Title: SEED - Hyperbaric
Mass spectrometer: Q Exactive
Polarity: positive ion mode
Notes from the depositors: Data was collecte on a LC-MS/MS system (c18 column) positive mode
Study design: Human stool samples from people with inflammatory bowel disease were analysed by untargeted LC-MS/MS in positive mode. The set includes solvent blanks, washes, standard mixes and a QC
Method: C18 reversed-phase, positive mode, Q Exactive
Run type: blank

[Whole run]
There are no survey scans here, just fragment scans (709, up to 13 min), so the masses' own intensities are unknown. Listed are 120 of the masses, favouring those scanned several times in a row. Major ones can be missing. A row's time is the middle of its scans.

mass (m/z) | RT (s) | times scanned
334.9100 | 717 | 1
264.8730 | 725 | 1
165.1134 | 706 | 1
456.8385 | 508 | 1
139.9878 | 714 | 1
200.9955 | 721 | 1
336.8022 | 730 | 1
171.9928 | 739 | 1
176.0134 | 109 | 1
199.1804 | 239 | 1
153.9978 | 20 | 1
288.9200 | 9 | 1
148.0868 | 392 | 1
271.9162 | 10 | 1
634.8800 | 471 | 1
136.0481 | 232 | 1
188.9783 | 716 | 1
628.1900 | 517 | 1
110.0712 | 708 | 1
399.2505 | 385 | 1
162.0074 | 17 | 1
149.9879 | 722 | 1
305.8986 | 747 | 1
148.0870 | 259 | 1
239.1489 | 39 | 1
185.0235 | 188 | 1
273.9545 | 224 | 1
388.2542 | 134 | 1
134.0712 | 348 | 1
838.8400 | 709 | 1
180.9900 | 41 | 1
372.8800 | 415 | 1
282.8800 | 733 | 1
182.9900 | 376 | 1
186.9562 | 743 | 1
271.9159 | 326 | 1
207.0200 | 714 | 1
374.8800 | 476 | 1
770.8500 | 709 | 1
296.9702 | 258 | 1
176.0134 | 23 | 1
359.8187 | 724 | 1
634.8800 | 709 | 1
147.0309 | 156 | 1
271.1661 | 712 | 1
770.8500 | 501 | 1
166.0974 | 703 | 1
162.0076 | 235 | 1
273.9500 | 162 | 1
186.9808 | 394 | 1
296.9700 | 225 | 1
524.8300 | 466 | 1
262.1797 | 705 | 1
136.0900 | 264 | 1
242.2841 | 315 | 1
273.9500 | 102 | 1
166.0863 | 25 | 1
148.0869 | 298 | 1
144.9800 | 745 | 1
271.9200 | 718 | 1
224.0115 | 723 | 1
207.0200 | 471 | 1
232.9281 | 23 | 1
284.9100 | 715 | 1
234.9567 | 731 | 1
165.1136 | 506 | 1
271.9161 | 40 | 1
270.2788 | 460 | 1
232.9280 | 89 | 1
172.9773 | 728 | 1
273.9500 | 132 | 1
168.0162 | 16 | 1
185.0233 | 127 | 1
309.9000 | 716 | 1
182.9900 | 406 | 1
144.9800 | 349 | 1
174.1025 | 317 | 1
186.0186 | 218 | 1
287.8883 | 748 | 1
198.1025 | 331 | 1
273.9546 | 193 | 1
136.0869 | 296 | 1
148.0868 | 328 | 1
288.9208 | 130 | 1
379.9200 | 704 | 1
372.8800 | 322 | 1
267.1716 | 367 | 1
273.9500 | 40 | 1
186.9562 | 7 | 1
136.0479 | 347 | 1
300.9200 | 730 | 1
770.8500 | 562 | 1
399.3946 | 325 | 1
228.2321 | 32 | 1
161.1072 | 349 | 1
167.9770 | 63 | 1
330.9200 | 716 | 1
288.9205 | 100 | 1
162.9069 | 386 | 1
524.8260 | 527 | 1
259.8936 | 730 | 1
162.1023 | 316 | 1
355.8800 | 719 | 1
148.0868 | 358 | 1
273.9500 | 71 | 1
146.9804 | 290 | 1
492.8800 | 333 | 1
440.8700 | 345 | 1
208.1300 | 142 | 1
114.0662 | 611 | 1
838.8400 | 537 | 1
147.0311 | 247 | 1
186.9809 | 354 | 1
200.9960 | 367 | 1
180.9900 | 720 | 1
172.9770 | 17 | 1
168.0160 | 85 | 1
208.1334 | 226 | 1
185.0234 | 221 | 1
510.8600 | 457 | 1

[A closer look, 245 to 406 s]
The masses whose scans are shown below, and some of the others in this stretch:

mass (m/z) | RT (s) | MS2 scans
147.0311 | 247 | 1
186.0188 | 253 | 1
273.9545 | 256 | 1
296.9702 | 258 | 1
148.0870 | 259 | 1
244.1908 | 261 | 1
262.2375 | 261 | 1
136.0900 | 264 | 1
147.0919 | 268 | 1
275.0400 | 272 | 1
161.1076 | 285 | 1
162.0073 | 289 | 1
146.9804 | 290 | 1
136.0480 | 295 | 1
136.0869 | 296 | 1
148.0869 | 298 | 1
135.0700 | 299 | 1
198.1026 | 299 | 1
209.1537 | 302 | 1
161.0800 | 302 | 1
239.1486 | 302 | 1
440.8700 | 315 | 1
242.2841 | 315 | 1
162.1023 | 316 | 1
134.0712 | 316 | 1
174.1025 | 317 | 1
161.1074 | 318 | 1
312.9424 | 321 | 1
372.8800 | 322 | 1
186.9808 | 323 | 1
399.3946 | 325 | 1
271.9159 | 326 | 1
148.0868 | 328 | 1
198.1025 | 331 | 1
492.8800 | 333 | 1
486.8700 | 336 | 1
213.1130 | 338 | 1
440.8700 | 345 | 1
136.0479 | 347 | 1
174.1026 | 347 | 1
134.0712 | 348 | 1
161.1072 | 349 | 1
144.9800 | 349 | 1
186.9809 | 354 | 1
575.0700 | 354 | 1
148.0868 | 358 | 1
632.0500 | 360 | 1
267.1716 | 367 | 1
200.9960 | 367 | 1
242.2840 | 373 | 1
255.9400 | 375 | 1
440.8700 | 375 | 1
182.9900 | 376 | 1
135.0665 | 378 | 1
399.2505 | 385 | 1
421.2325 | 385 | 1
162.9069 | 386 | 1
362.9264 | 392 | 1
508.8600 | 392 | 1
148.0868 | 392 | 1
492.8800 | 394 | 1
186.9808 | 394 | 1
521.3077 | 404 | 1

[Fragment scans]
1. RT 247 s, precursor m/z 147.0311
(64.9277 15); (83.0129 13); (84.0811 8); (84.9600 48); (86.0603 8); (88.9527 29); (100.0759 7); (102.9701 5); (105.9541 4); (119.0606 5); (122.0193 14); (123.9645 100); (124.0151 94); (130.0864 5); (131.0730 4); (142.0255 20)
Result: Formula: undetermined. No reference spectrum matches.

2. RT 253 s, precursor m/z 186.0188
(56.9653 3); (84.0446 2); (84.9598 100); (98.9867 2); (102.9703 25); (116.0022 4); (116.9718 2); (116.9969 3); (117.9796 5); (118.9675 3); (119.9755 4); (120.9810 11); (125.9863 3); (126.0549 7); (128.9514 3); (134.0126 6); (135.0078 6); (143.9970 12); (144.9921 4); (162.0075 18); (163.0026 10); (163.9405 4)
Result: Likely calcium adduct ion: CaC4H8N3O3+. (p = 0.61)

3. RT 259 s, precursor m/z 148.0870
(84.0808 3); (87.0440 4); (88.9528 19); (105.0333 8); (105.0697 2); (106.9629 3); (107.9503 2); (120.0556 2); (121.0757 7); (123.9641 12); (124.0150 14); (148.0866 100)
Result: Mass differences fit HCN to 121.0757, C2H4 to 120.0556. Formula: undetermined. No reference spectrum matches.

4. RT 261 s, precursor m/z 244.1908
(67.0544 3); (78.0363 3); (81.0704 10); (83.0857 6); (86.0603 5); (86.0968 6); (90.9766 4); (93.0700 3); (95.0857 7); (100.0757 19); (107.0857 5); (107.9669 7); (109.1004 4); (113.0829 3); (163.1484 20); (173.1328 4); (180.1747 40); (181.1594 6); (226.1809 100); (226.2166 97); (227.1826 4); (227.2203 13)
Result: C13H26NO3+; most likely C13H25NO3 as [M+H]+. No structure assigned. (p = 0.96).
Assigned peaks: 226.1809 C13H24NO2+ loss of H2O; 181.1594 C12H21O+ loss of CH5NO2; 180.1747 C12H22N+ loss of CH2O2 + H2O; 173.1328 C13H17+; 163.1484 C12H19+; 107.0857 C8H11+; 100.0757 C5H10NO+; 95.0857 C7H11+; 86.0968 C5H12N+; 86.0603 C4H8NO+; 83.0857 C6H11+; 81.0704 C6H9+
Structure candidates for C13H25NO3 [M+H]+, most likely first: 13-amino-13-oxotridecanoic acid, NC(=O)CCCCCCCCCCCC(=O)O (in silico) (0.09); N-Undecanoylglycine, CCCCCCCCCCC(=O)NCC(=O)O (0.05); not listed (0.86)

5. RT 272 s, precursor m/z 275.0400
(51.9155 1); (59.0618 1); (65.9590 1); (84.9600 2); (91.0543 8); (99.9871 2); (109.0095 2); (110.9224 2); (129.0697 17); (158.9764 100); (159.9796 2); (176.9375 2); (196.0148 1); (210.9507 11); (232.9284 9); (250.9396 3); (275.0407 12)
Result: Tentative composition C16H13Cl2+. (p = 0.80).
Assigned peaks: 275.0407 C16H13Cl2+ (precursor); 158.9764 C7H5Cl2+; 129.0697 C10H9+; 91.0543 C7H7+

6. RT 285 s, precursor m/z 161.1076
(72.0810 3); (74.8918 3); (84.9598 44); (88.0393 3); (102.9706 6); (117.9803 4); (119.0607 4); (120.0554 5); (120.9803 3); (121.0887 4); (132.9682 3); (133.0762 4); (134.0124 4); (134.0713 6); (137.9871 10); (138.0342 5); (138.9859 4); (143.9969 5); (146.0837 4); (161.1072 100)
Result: Formula: undetermined. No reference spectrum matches.

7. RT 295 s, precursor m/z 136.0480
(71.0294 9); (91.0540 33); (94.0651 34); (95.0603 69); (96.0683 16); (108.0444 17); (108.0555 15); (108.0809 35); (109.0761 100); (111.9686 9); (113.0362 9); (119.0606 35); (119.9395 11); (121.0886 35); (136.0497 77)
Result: Formula: undetermined. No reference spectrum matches.

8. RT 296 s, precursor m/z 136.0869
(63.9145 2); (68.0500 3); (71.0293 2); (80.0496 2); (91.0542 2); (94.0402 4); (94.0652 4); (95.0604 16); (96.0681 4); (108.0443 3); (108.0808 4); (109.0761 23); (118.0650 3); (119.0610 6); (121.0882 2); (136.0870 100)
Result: The ion is C7H10N3+. (p = 1.00).
Assigned peaks: 136.0870 C7H10N3+ (precursor); 119.0610 C7H7N2+ loss of NH3; 109.0761 C6H9N2+ loss of HCN; 95.0604 C5H7N2+ loss of C2H3N; 94.0652 C6H8N+ loss of CH2N2; 94.0402 C4H4N3+ loss of C3H6; 80.0496 C5H6N+ loss of C2H4N2; 68.0500 C4H6N+ loss of C3H4N2

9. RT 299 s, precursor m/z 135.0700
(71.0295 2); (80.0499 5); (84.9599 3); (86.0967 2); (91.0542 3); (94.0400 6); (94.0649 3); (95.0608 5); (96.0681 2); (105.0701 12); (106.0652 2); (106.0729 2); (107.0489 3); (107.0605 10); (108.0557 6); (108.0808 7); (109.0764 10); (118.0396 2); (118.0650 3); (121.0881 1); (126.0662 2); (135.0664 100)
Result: Formula: undetermined. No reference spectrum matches.

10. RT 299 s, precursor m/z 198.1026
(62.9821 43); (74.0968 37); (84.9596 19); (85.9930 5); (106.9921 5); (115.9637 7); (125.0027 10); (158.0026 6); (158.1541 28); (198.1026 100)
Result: Formula: undetermined. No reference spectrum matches.

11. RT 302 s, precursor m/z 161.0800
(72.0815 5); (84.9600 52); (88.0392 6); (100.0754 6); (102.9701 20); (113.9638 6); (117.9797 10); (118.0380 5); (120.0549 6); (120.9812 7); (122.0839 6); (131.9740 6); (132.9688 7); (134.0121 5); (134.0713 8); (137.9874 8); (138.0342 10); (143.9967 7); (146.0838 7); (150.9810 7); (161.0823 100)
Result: Formula: undetermined. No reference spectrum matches.

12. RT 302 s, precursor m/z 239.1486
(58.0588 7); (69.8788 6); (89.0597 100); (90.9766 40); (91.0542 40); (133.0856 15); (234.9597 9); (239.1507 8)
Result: Likely pentaethylene glycol, OCCOCCOCCOCCOCCO or a close isomer (C10H22O6, [M+H]+). (p = 0.77). Likely class: Organooxygen compounds.
Assigned peaks: 239.1507 C10H23O6+ (precursor); 133.0856 C6H13O3+; 91.0542 C7H7+; 89.0597 C4H9O2+
Structure candidates for C10H22O6 [M+H]+, most likely first: pentaethylene glycol, OCCOCCOCCOCCOCCO (0.41); not listed (0.59)

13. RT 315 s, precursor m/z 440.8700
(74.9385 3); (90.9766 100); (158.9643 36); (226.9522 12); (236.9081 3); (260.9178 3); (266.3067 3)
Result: Likely inorganic or metal-containing ion. (p = 0.80)

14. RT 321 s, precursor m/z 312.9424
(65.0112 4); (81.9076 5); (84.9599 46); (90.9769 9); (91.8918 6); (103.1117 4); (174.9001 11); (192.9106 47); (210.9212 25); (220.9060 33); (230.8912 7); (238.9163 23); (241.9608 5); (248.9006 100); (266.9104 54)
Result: Likely inorganic or metal-containing ion. (p = 0.80)

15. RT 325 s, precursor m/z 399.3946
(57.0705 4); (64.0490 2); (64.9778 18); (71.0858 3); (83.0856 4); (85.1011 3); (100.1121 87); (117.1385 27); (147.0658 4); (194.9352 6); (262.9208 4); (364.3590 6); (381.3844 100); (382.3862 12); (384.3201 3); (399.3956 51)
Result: C24H51N2O2+; most likely C24H50N2O2 as [M+H]+. No structure assigned. (p = 0.99).
Assigned peaks: 399.3956 C24H51N2O2+ (precursor); 381.3844 C24H49N2O+ loss of H2O; 364.3590 C24H46NO+ loss of H2O + NH3; 117.1385 C6H17N2+; 100.1121 C6H14N+; 83.0856 C6H11+; 57.0705 C4H9+

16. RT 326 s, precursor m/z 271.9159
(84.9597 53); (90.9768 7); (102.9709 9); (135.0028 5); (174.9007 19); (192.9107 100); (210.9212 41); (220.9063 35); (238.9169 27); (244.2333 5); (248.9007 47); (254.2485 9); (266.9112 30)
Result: Likely inorganic or metal-containing ion. (p = 0.80)

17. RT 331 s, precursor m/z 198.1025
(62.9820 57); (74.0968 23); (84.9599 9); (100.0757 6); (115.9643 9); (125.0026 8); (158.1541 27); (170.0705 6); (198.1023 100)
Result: Formula: undetermined. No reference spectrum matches.

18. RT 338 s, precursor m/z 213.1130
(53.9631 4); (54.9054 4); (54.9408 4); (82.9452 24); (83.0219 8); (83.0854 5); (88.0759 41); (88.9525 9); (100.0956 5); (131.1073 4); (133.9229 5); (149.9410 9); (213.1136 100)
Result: Tentative composition C11H17O4+. This scan alone may not settle the call.

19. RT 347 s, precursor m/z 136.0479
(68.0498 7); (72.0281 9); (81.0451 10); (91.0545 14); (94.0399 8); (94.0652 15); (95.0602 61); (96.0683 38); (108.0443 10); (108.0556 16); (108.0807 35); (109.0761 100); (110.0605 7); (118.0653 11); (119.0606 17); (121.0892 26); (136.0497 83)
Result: Formula: undetermined. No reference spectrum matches.

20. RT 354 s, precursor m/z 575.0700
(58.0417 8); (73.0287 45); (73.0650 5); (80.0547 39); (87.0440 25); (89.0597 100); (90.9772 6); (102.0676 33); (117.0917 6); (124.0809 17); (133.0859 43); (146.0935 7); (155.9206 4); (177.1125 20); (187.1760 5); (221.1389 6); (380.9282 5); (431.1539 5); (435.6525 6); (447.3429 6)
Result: Formula: undetermined. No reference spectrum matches.

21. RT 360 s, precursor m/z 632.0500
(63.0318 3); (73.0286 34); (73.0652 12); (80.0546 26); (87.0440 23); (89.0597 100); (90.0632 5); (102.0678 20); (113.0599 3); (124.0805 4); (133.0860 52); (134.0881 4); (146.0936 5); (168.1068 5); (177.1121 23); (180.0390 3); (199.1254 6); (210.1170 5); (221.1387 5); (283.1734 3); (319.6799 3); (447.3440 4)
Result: Formula: undetermined. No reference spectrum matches.

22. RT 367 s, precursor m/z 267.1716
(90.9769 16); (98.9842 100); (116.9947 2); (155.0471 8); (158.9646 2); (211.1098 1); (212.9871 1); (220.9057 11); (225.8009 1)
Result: Tributyl phosphate, CCCCOP(=O)(OCCCC)OCCCC; C12H27O4P, [M+H]+. No standard was run. (p = 0.92).
Assigned peaks: 155.0471 C4H12O4P+; 98.9842 H4O4P+
Structure candidates for C12H27O4P [M+H]+, most likely first: Tributyl phosphate, CCCCOP(=O)(OCCCC)OCCCC (0.92); not listed (0.08)

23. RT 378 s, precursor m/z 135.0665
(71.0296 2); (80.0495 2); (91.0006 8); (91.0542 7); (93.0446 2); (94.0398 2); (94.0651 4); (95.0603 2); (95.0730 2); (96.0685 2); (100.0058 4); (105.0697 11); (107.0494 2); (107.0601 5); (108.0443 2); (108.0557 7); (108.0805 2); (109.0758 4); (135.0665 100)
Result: Tentative composition C6H7N4+.

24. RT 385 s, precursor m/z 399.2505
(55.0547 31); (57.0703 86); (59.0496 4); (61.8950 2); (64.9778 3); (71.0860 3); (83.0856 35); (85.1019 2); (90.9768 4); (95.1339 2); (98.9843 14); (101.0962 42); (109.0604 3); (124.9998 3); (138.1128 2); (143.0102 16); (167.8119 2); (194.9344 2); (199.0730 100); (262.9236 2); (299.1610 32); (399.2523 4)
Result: Tri(butoxyethyl)phosphate, CCCCOCCOP(=O)(OCCOCCCC)OCCOCCCC; C18H39O7P, [M+H]+. No standard was run. (p = 0.97).
Assigned peaks: 399.2523 C18H40O7P+ (precursor); 299.1610 C12H28O6P+ (*OP(=O)(OCCOCCCC)OCCOCCCC); 199.0730 C6H16O5P+; 143.0102 C2H8O5P+; 101.0962 C6H13O+ (*CCOCCCC); 98.9843 H4O4P+; 83.0856 C6H11+; 57.0703 C4H9+ (*CCCC); 55.0547 C4H7+
Structure candidates for C18H39O7P [M+H]+, most likely first: Tri(butoxyethyl)phosphate, CCCCOCCOP(=O)(OCCOCCCC)OCCOCCCC (0.97); not listed (0.03)

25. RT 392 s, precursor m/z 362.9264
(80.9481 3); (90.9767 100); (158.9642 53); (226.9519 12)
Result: Likely salt cluster ion. (p = 0.94)

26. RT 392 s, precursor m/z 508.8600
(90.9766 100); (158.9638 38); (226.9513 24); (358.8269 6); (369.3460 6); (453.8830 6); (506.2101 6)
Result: Likely inorganic or metal-containing ion. (p = 0.80)

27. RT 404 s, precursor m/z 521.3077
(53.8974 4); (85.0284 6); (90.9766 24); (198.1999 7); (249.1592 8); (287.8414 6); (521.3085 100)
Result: The ion is C27H46NaO8+. This ion alone may not settle the call.

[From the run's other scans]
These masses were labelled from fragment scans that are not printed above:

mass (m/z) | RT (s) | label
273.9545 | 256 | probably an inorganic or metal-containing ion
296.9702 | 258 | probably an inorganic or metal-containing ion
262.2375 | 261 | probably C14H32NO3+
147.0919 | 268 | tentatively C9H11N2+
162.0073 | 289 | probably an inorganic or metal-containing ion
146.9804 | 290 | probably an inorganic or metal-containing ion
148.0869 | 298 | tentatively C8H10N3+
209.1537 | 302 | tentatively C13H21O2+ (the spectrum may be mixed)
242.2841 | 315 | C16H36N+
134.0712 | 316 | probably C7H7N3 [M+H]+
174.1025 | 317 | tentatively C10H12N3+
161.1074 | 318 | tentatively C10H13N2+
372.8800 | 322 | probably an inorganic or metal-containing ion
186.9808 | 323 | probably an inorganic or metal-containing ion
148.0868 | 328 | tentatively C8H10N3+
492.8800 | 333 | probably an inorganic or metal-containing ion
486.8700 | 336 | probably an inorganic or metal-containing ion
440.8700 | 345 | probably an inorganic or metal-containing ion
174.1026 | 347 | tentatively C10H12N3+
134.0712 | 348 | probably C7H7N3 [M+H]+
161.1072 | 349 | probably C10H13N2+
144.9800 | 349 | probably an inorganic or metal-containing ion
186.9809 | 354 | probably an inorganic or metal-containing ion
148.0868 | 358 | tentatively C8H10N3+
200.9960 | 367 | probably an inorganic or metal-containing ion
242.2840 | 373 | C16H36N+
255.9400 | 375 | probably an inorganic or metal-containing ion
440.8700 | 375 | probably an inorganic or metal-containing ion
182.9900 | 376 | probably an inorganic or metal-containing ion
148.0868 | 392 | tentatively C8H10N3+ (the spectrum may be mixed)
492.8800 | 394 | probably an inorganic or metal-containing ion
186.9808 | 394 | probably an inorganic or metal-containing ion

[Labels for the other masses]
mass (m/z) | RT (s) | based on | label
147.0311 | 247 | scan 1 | unknown
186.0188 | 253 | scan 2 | probably a calcium adduct ion
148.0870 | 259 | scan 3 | unknown
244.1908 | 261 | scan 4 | probably C13H25NO3 [M+H]+
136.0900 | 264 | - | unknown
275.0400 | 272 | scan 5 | tentatively C16H13Cl2+
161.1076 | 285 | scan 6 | unknown
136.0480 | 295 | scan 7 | unknown
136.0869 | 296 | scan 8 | C7H10N3+
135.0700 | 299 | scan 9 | unknown
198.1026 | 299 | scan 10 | unknown
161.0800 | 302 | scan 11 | unknown
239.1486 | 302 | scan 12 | likely pentaethylene glycol or an isomer, C10H22O6 [M+H]+, usually a lab contaminant
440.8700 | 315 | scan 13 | probably an inorganic or metal-containing ion
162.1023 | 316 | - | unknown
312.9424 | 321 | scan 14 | probably an inorganic or metal-containing ion
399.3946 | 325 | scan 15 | probably C24H50N2O2 [M+H]+
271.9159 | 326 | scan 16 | probably an inorganic or metal-containing ion
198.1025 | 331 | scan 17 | unknown
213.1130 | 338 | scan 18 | tentatively C11H17O4+
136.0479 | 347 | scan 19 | unknown
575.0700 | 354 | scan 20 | unknown
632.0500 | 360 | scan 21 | unknown
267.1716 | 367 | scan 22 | Tributyl phosphate, C12H27O4P [M+H]+, usually a lab contaminant
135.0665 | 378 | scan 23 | tentatively C6H7N4+
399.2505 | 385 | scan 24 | Tri(butoxyethyl)phosphate, C18H39O7P [M+H]+, usually a lab contaminant
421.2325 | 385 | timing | probably [M+Na]+ of the molecule that gives 399.2505 (Tri(butoxyethyl)phosphate), usually a lab contaminant
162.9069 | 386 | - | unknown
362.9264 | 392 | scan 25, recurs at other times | probably a salt cluster ion (perhaps background, or a peak's tail)
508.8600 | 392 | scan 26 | probably an inorganic or metal-containing ion
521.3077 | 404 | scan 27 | probably C27H46NaO8+

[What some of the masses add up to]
- At 385 s, 2 masses probably come from one molecule, Tri(butoxyethyl)phosphate (C18H39O7P), usually a lab contaminant: 399.2505 [M+H]+ and 421.2325 [M+Na]+.